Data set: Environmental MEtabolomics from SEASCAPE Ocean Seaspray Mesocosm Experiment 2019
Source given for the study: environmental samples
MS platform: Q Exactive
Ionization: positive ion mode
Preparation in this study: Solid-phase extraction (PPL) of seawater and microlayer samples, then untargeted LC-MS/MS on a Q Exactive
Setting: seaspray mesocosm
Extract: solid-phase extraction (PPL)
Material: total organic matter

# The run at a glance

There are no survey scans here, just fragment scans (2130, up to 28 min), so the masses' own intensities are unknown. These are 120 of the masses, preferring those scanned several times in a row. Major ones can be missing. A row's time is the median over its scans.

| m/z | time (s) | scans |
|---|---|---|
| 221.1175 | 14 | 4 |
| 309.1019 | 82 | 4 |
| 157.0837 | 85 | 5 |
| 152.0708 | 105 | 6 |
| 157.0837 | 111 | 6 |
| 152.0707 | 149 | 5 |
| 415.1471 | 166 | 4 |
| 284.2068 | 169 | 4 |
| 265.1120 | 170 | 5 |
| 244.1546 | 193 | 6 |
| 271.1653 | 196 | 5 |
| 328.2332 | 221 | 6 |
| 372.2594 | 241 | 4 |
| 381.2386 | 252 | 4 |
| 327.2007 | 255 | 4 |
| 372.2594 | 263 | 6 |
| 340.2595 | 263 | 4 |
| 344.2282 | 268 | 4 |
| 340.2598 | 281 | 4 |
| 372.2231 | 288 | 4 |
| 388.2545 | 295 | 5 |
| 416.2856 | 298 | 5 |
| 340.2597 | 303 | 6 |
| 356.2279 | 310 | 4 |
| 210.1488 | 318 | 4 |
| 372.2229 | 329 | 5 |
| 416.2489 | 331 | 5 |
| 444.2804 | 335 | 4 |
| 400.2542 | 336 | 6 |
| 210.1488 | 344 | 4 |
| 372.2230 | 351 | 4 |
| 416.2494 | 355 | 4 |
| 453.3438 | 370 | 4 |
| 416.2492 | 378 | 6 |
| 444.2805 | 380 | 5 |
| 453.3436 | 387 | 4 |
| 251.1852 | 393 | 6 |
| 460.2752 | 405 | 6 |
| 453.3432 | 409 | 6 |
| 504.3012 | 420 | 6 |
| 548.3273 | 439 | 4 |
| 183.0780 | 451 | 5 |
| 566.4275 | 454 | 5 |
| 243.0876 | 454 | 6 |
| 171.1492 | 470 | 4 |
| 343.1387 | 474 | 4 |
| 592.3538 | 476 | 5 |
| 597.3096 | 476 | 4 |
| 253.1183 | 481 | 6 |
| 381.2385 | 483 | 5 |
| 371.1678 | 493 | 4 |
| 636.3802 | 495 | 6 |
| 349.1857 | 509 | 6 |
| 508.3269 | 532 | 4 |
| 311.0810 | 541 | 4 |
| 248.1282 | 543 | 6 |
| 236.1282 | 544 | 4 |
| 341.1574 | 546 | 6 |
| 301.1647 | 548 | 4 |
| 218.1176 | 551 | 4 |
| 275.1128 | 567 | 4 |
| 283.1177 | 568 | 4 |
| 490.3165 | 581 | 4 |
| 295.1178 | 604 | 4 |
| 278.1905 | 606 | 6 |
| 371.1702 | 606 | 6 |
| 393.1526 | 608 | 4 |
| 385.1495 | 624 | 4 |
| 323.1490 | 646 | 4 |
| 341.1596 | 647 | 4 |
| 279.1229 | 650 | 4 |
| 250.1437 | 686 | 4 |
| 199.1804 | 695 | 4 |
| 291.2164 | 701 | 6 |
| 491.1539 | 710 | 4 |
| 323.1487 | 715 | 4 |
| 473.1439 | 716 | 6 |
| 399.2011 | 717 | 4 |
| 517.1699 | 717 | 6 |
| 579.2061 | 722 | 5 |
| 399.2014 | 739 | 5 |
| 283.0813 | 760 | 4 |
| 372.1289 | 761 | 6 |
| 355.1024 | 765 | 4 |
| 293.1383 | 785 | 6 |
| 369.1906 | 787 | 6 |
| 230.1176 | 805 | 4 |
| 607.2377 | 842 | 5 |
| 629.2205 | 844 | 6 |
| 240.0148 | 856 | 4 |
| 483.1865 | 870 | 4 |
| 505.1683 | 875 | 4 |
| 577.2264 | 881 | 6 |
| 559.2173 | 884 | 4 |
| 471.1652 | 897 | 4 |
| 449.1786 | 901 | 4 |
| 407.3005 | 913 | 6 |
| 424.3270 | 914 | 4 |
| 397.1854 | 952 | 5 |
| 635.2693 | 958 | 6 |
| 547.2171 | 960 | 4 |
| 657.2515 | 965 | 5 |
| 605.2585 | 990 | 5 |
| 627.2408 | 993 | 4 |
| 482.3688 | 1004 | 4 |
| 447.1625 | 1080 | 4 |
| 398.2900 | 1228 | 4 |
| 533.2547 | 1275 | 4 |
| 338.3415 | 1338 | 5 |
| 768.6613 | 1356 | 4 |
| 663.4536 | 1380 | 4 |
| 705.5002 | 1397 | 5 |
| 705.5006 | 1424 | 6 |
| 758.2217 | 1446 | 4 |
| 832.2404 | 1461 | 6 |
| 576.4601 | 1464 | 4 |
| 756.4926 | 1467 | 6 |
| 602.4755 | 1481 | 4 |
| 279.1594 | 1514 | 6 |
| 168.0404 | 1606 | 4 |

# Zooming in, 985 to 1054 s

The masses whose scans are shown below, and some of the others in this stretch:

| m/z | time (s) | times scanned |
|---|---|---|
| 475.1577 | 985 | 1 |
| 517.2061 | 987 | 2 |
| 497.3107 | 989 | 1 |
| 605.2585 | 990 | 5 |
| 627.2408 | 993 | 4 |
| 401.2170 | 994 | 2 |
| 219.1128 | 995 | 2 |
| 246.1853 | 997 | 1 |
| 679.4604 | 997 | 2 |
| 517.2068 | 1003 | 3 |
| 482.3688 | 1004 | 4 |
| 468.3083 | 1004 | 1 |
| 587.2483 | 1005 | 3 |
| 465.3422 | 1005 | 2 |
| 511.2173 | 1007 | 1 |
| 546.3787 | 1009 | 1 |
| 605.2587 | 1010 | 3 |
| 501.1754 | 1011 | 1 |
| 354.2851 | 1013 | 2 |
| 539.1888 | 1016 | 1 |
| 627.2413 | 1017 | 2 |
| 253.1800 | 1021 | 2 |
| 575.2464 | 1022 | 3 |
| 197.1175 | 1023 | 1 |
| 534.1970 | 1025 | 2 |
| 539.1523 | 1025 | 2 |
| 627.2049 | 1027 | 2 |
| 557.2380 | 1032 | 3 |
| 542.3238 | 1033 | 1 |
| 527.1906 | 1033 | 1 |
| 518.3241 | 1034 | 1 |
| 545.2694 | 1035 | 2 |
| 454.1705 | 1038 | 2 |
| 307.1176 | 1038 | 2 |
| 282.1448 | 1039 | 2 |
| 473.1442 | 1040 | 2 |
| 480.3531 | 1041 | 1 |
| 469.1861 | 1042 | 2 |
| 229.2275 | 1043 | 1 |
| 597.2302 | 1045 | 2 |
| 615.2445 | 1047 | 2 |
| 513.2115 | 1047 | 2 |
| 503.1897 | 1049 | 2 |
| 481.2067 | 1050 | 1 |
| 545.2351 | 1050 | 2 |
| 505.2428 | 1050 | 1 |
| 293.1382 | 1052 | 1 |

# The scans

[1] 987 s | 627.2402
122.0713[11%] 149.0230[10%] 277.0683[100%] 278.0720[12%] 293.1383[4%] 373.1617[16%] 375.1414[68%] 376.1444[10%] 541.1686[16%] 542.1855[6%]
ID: Ion C31H40NaO12+, likely [M+Na]+ of C31H40O12; structure open.
Annotated peaks: 541.1686 C26H30NaO11+ loss of C5H10O | 375.1414 C18H24NaO7+ | 373.1617 C19H26NaO6+ | 293.1383 C16H21O5+ | 277.0683 C12H14NaO6+ | 149.0230 C8H5O3+

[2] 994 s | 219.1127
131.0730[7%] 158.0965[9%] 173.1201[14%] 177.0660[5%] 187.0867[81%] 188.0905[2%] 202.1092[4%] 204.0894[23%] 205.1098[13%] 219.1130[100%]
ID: Ion C12H15N2O2+, likely [M+H]+ of C12H14N2O2; structure open.
Candidates for C12H14N2O2 [M+H]+, with the chance of each: 2,2,4-trimethyl-6-nitro-1H-quinoline, CC1=CC(C)(C)Nc2ccc([N+](=O)[O-])cc21 0.31 | 2,2,4-trimethyl-7-nitro-1H-quinoline, CC1=CC(C)(C)Nc2cc([N+](=O)[O-])ccc21 0.21 | 1,3,3-trimethyl-2-methylidene-5-nitroindole, C=C1N(C)c2ccc([N+](=O)[O-])cc2C1(C)C 0.06 | none of these 0.42
Annotated peaks: 219.1130 C12H15N2O2+ (precursor) | 204.0894 C11H12N2O2+• | 187.0867 C11H11N2O+ loss of CH4O | 177.0660 C9H9N2O2+ loss of C3H6 | 158.0965 C11H12N+ loss of CH3NO2

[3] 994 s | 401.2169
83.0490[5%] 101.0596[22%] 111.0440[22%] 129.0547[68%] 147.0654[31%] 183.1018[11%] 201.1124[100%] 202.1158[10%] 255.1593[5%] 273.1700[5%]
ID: Ion formula C20H33O8+; adduct and structure open. Class: Carboxylic acids and derivatives.
Annotated peaks: 273.1700 C14H25O5+ | 255.1593 C14H23O4+ | 201.1124 C10H17O4+ | 183.1018 C10H15O3+ | 147.0654 C6H11O4+ | 129.0547 C6H9O3+ | 111.0440 C6H7O2+ | 101.0596 C5H9O2+ | 83.0490 C5H7O+

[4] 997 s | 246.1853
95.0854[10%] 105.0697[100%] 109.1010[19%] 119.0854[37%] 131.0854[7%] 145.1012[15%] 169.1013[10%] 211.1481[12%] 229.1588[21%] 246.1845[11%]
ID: Ion formula C16H24NO+; adduct and structure open.
Annotated peaks: 246.1845 C16H24NO+ (precursor) | 229.1588 C16H21O+ loss of NH3 | 211.1481 C16H19+ loss of H2O + NH3 | 169.1013 C13H13+ | 145.1012 C11H13+ | 131.0854 C10H11+ | 119.0854 C9H11+ | 109.1010 C8H13+ | 105.0697 C8H9+ | 95.0854 C7H11+

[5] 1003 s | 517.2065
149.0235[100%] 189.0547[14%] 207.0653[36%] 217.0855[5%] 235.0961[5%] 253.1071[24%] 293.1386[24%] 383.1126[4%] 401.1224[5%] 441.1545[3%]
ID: Ion formula C27H33O10+; adduct and structure open.
Annotated peaks: 401.1224 C21H21O8+ | 383.1126 C21H19O7+ | 293.1386 C16H21O5+ | 253.1071 C13H17O5+ | 235.0961 C13H15O4+ | 217.0855 C13H13O3+ | 207.0653 C11H11O4+ | 189.0547 C11H9O3+ | 149.0235 C8H5O3+

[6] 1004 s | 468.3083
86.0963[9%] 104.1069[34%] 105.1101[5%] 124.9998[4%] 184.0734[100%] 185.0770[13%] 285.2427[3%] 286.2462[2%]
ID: Level 3: LPC 14:0 | C22H46NO7P | [M+H]+.
Annotated peaks: 184.0734 C5H15NO4P+ | 124.9998 C2H6O4P+ | 104.1069 C5H14NO+ | 86.0963 C5H12N+

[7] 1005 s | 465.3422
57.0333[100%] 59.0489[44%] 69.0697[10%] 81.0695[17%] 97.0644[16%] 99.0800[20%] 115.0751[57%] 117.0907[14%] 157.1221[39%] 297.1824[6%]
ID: Ion C24H49O8+, likely [M+H]+ of C24H48O8; structure open. Class: Organooxygen compounds.
Candidates, with the chance of each: C=CCOCC(C)OCC(C)OCC(C)OCC(C)OCC(C)OCC(C)OCC(C)O as [M+H]+ (in silico) 0.16 | PPG (8), CC(O)COC(C)COC(C)COC(C)COC(C)COC(C)COC(C)COC(C)CO as [M+H-H2O]+ 0.10 | none of these 0.74
Annotated peaks: 157.1221 C9H17O2+ | 117.0907 C6H13O2+ | 115.0751 C6H11O2+ | 99.0800 C6H11O+ | 97.0644 C6H9O+ | 81.0695 C6H9+ | 69.0697 C5H9+ | 59.0489 C3H7O+ | 57.0333 C3H5O+

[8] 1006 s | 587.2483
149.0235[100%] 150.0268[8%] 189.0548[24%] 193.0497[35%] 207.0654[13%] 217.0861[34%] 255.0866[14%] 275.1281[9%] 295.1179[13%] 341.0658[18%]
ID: Ion formula probably C31H39O11+.
Annotated peaks: 341.0658 C18H13O7+ | 295.1179 C15H19O6+ | 275.1281 C16H19O4+ | 255.0866 C12H15O6+ | 217.0861 C13H13O3+ | 207.0654 C11H11O4+ | 193.0497 C10H9O4+ | 189.0548 C11H9O3+ | 149.0235 C8H5O3+

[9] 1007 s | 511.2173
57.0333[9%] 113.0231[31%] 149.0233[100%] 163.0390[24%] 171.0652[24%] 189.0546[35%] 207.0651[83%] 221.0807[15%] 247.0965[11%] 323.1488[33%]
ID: Ion formula C25H35O11+; adduct and structure open. This ion alone may not settle the call.
Annotated peaks: 323.1488 C17H23O6+ | 247.0965 C14H15O4+ | 221.0807 C12H13O4+ | 207.0651 C11H11O4+ | 189.0546 C11H9O3+ | 171.0652 C8H11O4+ | 163.0390 C9H7O3+ | 149.0233 C8H5O3+ | 113.0231 C5H5O3+ | 57.0333 C3H5O+

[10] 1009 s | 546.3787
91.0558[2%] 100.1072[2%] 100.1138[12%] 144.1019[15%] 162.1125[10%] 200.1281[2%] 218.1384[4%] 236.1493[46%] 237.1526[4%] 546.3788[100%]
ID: Lipid: LDGTS 22:6 (C32H51NO6, [M+H]+).
Annotated peaks: 546.3788 C32H52NO6+ (precursor) | 236.1493 C10H22NO5+ | 218.1384 C10H20NO4+ | 200.1281 C10H18NO3+ | 162.1125 C7H16NO3+ | 144.1019 C7H14NO2+

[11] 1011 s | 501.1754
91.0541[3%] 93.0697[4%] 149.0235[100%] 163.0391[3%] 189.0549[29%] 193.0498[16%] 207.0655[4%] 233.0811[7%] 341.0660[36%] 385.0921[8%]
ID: Ion formula probably C26H29O10+.
Annotated peaks: 385.0921 C20H17O8+ | 341.0660 C18H13O7+ | 233.0811 C13H13O4+ | 207.0655 C11H11O4+ | 193.0498 C10H9O4+ | 189.0549 C11H9O3+ | 149.0235 C8H5O3+

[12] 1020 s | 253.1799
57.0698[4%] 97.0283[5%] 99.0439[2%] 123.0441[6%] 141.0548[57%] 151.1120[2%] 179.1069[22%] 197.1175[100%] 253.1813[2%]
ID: Ion C15H25O3+, likely [M+H]+ of C15H24O3; structure open.
Candidates for C15H24O3 [M+H]+, with the chance of each: 5,7-ditert-butyl-8-oxabicyclo[3.2.1]octane-3,6-dione, CC(C)(C)C1C(=O)C2(C(C)(C)C)CC(=O)CC1O2 0.09 | CC(C)(C)CC(=O)C=CC=CC(=O)OC(C)(C)C (in silico) 0.04 | none of these 0.87
Annotated peaks: 253.1813 C15H25O3+ (precursor) | 197.1175 C11H17O3+ loss of C4H8 | 179.1069 C11H15O2+ loss of C4H10O | 141.0548 C7H9O3+ | 123.0441 C7H7O2+ | 97.0283 C5H5O2+

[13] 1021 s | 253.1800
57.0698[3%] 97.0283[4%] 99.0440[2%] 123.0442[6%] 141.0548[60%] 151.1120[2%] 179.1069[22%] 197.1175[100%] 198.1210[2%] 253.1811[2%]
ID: Ion C15H25O3+, likely [M+H]+ of C15H24O3; structure open.
Candidates for C15H24O3 [M+H]+, with the chance of each: 5,7-ditert-butyl-8-oxabicyclo[3.2.1]octane-3,6-dione, CC(C)(C)C1C(=O)C2(C(C)(C)C)CC(=O)CC1O2 0.09 | CC(C)(C)CC(=O)C=CC=CC(=O)OC(C)(C)C (in silico) 0.04 | none of these 0.87
Annotated peaks: 253.1811 C15H25O3+ (precursor) | 197.1175 C11H17O3+ loss of C4H8 | 179.1069 C11H15O2+ loss of C4H10O | 141.0548 C7H9O3+ | 123.0442 C7H7O2+ | 97.0283 C5H5O2+

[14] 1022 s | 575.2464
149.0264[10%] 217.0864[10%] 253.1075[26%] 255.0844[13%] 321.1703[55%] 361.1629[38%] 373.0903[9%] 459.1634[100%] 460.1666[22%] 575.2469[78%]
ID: Ion C28H40NaO11+, likely [M+Na]+ of C28H40O11; structure open.
Annotated peaks: 575.2469 C28H40NaO11+ (precursor) | 459.1634 C22H28NaO9+ | 373.0903 C17H18NaO8+ | 361.1629 C18H26NaO6+ | 321.1703 C18H25O5+ | 255.0844 C10H16NaO6+ | 253.1075 C13H17O5+ | 217.0864 C13H13O3+

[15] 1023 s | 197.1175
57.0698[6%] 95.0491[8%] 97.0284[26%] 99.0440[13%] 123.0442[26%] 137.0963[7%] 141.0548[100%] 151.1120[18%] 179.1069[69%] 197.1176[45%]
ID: Ion formula C11H17O3+; adduct and structure open.
Annotated peaks: 197.1176 C11H17O3+ (precursor) | 179.1069 C11H15O2+ loss of H2O | 151.1120 C10H15O+ loss of CH2O2 | 141.0548 C7H9O3+ loss of C4H8 | 137.0963 C9H13O+ loss of C2H4O2 | 123.0442 C7H7O2+ loss of C4H10O | 99.0440 C5H7O2+ loss of C6H10O | 97.0284 C5H5O2+ | 95.0491 C6H7O+ | 57.0698 C4H9+

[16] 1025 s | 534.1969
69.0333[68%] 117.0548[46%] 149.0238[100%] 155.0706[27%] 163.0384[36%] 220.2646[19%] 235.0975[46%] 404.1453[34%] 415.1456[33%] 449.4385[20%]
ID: Ion C26H32NO11+, likely [M+NH4]+ of C26H28O11; structure open. This scan alone may not settle the call.
Annotated peaks: 404.1453 C21H24O8+• | 163.0384 C9H7O3+ | 155.0706 C8H11O3+ | 149.0238 C8H5O3+ | 117.0548 C5H9O3+ | 69.0333 C4H5O+

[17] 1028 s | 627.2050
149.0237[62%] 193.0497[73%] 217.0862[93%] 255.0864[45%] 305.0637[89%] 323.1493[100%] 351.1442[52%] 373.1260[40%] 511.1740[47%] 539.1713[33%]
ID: Ion C30H36NaO13+, likely [M+Na]+ of C30H36O13; structure open.
Annotated peaks: 373.1260 C18H22NaO7+ | 351.1442 C18H23O7+ | 323.1493 C17H23O6+ | 305.0637 C13H14NaO7+ | 255.0864 C12H15O6+ | 217.0862 C13H13O3+ | 193.0497 C10H9O4+ | 149.0237 C8H5O3+

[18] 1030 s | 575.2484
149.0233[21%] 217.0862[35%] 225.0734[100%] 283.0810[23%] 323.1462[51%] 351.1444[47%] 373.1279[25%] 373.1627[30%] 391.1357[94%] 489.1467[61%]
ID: Ion formula probably C28H40NaO11+. This scan alone may not settle the call.
Annotated peaks: 391.1357 C18H24NaO8+ | 373.1627 C19H26NaO6+ | 373.1279 C20H21O7+ | 351.1444 C18H23O7+ | 323.1462 C15H24NaO6+ | 283.0810 C13H15O7+ | 225.0734 C9H14NaO5+ | 217.0862 C13H13O3+ | 149.0233 C8H5O3+

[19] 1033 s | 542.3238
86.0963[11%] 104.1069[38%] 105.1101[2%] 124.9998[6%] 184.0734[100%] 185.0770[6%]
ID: Fragments are those of a lysophosphatidylcholine. Mass fits LPC 20:5, C28H48NO7P, as [M+H]+. Double-bond position and branching are not determined.
Annotated peaks: 184.0734 C5H15NO4P+ | 124.9998 C2H6O4P+ | 104.1069 C5H14NO+ | 86.0963 C5H12N+

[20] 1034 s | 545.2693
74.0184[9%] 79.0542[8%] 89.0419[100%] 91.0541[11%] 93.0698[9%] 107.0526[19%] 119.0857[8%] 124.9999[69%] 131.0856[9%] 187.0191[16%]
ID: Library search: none. Ranked ion formulas (unconfirmed): C27H46O7PS+ 0.10. By mass alone: 131.0856 C10H11+, 119.0857 C9H11+, 93.0698 C7H9+, 91.0541 C7H7+, 79.0542 C6H7+.

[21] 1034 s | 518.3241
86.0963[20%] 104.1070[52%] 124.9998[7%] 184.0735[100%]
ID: Ion C26H49NO7P+, likely [M+H]+ of C26H48NO7P; structure open. Class: Glycerophospholipids.
Annotated peaks: 184.0735 C5H15NO4P+ | 124.9998 C2H6O4P+ | 104.1070 C5H14NO+ | 86.0963 C5H12N+

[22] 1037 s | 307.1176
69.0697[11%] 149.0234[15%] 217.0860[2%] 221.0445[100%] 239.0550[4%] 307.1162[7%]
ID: Ion formula C16H19O6+; adduct and structure open.
Annotated peaks: 307.1162 C16H19O6+ (precursor) | 239.0550 C11H11O6+ loss of C5H8 | 221.0445 C11H9O5+ loss of C5H10O | 149.0234 C8H5O3+ | 69.0697 C5H9+

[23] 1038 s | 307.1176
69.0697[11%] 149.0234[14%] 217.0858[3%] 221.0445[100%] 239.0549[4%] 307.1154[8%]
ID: Ion formula C16H19O6+; adduct and structure open.
Annotated peaks: 307.1154 C16H19O6+ (precursor) | 221.0445 C11H9O5+ loss of C5H10O | 149.0234 C8H5O3+ | 69.0697 C5H9+

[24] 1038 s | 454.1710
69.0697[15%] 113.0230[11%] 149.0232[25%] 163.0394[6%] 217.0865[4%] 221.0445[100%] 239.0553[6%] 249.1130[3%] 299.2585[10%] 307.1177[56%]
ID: Ion C21H28NO10+, likely [M+NH4]+ of C21H24O10; structure open.
Annotated peaks: 307.1177 C16H19O6+ | 239.0553 C11H11O6+ | 221.0445 C11H9O5+ | 217.0865 C13H13O3+ | 163.0394 C9H7O3+ | 149.0232 C8H5O3+ | 113.0230 C5H5O3+ | 69.0697 C5H9+

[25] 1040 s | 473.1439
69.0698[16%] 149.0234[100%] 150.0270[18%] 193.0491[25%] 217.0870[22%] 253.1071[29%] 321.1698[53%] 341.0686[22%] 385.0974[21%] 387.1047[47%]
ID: Ion formula probably C24H25O10+. This scan alone may not settle the call.
Candidates for C24H24O10 [M+H]+, with the chance of each: O=C1OCCOCCOC(=O)c2ccc(cc2)C(=O)OCCOCCOC(=O)c2ccc1cc2 0.26 | O=C1OCCOCCOC(=O)c2ccccc2C(=O)OCCOCCOC(=O)c2ccccc21 0.06 | none of these 0.68
Annotated peaks: 253.1071 C13H17O5+ | 193.0491 C10H9O4+ | 149.0234 C8H5O3+ | 69.0698 C5H9+

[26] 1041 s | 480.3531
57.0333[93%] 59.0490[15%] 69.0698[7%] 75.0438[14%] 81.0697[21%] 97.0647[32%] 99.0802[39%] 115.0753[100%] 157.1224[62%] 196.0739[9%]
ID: Ion C24H50NO8+, likely [M+NH4]+ of C24H46O8; structure open.
Annotated peaks: 157.1224 C9H17O2+ | 115.0753 C6H11O2+ | 99.0802 C6H11O+ | 97.0647 C6H9O+ | 81.0697 C6H9+ | 75.0438 C3H7O2+ | 69.0698 C5H9+ | 59.0490 C3H7O+ | 57.0333 C3H5O+

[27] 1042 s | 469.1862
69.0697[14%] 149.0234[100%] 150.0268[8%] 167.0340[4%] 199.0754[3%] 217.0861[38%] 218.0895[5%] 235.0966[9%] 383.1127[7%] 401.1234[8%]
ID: Ion formula probably C26H29O8+.
Annotated peaks: 401.1234 C21H21O8+ loss of C5H8 | 383.1127 C21H19O7+ loss of C5H10O | 235.0966 C13H15O4+ | 217.0861 C13H13O3+ | 149.0234 C8H5O3+ | 69.0697 C5H9+

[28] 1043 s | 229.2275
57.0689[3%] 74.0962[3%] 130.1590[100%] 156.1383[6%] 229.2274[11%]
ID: Ion C13H29N2O+, likely [M+H]+ of C13H28N2O; structure open.
Candidates for C13H28N2O [M+H]+, with the chance of each: 1,1,3-tributylurea, CCCCNC(=O)N(CCCC)CCCC 0.14 | none of these 0.86
Annotated peaks: 229.2274 C13H29N2O+ (precursor) | 156.1383 C9H18NO+ loss of C4H11N | 130.1590 C8H20N+ loss of C5H9NO

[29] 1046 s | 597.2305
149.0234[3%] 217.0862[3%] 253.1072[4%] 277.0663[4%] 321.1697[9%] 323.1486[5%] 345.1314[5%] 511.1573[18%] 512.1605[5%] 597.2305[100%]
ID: Ion C30H38NaO11+, likely [M+Na]+ of C30H38O11; structure open. This ion alone may not settle the call.
Annotated peaks: 597.2305 C30H38NaO11+ (precursor) | 511.1573 C25H28NaO10+ loss of C5H10O | 345.1314 C17H22NaO6+ | 323.1486 C17H23O6+ | 321.1697 C18H25O5+ | 253.1072 C13H17O5+ | 217.0862 C13H13O3+ | 149.0234 C8H5O3+

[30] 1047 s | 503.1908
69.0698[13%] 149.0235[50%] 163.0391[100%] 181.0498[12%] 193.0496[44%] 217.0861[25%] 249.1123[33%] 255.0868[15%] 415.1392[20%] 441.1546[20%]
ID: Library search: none. Ranked ion formulas (unconfirmed): C26H31O10+ 0.88. Assuming C26H31O10+: assigned product ions: 441.1546 C24H25O8+, 415.1392 C22H23O8+, 255.0868 C12H15O6+, 249.1123 C14H17O4+, 217.0861 C13H13O3+, 193.0496 C10H9O4+, 181.0498 C9H9O4+, 163.0391 C9H7O3+, 149.0235 C8H5O3+, 69.0698 C5H9+.

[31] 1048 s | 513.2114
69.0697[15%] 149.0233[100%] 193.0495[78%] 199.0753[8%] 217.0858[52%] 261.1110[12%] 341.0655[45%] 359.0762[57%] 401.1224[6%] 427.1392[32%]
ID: Ion formula probably C28H33O9+.
Annotated peaks: 427.1392 C23H23O8+ loss of C5H10O | 401.1224 C21H21O8+ | 359.0762 C18H15O8+ | 341.0655 C18H13O7+ | 217.0858 C13H13O3+ | 199.0753 C13H11O2+ | 193.0495 C10H9O4+ | 149.0233 C8H5O3+ | 69.0697 C5H9+

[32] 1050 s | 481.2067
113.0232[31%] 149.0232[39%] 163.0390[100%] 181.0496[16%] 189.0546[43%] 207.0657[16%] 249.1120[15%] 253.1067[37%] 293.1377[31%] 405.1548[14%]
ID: Ion C24H33O10+, likely [M+H]+ of C24H32O10; structure open.
Annotated peaks: 405.1548 C21H25O8+ loss of C3H8O2 | 293.1377 C16H21O5+ | 253.1067 C13H17O5+ | 249.1120 C14H17O4+ | 207.0657 C11H11O4+ | 189.0546 C11H9O3+ | 181.0496 C9H9O4+ | 163.0390 C9H7O3+ | 149.0232 C8H5O3+ | 113.0232 C5H5O3+

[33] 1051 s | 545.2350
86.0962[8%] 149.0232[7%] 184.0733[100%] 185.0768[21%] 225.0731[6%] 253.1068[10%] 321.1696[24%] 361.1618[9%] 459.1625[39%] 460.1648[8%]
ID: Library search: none. Ranked ion formulas (unconfirmed): C25H41N2O7S2+ 0.10. By mass alone: 86.0962 C5H12N+.

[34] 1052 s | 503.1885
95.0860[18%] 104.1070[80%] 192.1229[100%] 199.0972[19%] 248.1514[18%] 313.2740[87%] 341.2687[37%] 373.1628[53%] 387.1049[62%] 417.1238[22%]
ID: Appears at about the same time as scan 32, and the two masses fit one molecule, C24H32O10, as [M+H]+ there and [M+Na]+ here. So this ion is probably C24H32NaO10+.

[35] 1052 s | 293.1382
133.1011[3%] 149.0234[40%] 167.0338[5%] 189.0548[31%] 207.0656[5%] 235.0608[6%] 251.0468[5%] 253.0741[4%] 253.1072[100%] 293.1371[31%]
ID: Ion formula probably C16H21O5+.
Annotated peaks: 293.1371 C16H21O5+ (precursor) | 253.1072 C13H17O5+ loss of C3H4 | 235.0608 C12H11O5+ loss of C4H10 | 207.0656 C11H11O4+ loss of C5H10O | 189.0548 C11H9O3+ | 167.0338 C8H7O4+ | 149.0234 C8H5O3+

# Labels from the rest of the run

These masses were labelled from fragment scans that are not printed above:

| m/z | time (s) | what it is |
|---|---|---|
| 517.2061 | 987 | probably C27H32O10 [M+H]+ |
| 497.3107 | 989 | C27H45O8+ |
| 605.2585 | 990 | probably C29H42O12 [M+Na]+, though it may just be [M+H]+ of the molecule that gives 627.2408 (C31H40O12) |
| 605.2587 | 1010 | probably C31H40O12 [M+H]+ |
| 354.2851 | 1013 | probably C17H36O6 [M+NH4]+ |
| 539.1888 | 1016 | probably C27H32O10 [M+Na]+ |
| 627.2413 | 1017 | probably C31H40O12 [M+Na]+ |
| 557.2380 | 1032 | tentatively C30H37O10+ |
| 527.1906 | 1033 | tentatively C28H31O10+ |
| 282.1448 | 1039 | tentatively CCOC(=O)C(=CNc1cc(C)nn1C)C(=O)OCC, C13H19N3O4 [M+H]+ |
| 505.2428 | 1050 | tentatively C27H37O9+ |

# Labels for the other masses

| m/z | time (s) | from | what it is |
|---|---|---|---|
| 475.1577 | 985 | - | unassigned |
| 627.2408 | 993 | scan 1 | probably C31H40O12 [M+Na]+ |
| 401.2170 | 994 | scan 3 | C20H33O8+ |
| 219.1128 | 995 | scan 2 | probably C12H14N2O2 [M+H]+ |
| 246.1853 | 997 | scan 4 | C16H24NO+ |
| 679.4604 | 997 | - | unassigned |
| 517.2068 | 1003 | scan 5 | C27H33O10+ |
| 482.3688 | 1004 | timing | probably [M+NH4]+ of the molecule that gives 465.3422 (C24H48O8) |
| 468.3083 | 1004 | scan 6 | LPC 14:0, C22H46NO7P [M+H]+ |
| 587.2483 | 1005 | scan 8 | tentatively C31H39O11+ |
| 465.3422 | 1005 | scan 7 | probably C24H48O8 [M+H]+ |
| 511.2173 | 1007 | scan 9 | probably C25H35O11+ |
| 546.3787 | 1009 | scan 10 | LDGTS 22:6, C32H51NO6 [M+H]+ |
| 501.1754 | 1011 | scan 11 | tentatively C26H29O10+ |
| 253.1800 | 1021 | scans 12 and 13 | probably C15H24O3 [M+H]+ |
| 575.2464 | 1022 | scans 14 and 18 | probably C28H40O11 [M+Na]+ |
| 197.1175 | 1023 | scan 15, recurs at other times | C11H17O3+ (perhaps background, or a peak's tail) |
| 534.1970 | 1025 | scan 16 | probably C26H28O11 [M+NH4]+ |
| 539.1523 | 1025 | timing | probably [M+Na]+ of the molecule that gives 534.1970 (C26H28O11) |
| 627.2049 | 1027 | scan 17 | probably C30H36O13 [M+Na]+ |
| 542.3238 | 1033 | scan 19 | LPC 20:5, C28H48NO7P [M+H]+ |
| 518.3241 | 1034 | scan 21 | probably C26H48NO7P [M+H]+ |
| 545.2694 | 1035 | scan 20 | unassigned |
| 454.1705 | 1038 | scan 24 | probably C21H24O10 [M+NH4]+ |
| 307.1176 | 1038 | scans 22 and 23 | C16H19O6+ |
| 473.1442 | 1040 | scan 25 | tentatively C24H25O10+ |
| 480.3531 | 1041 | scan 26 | probably C24H46O8 [M+NH4]+ |
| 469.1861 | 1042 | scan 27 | tentatively C26H29O8+ |
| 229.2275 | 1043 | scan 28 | probably C13H28N2O [M+H]+ |
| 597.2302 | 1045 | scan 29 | probably C30H38O11 [M+Na]+ |
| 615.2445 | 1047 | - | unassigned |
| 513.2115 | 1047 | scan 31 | tentatively C28H33O9+ |
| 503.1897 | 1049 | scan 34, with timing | probably [M+Na]+ of the molecule that gives 481.2067 (C24H32O10) |
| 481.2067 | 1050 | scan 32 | probably C24H32O10 [M+H]+ |
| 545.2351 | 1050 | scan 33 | unassigned |
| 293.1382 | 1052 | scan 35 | tentatively C16H21O5+ |

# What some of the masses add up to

- At 1005 s, 2 masses probably come from one molecule, C24H48O8: 465.3422 [M+H]+ and 482.3688 [M+NH4]+.
- At 1025 s, 2 masses probably come from one molecule, C26H28O11: 534.1970 [M+NH4]+ and 539.1523 [M+Na]+.
- At 1050 s, 2 masses probably come from one molecule, C24H32O10: 481.2067 [M+H]+ and 503.1897 [M+Na]+.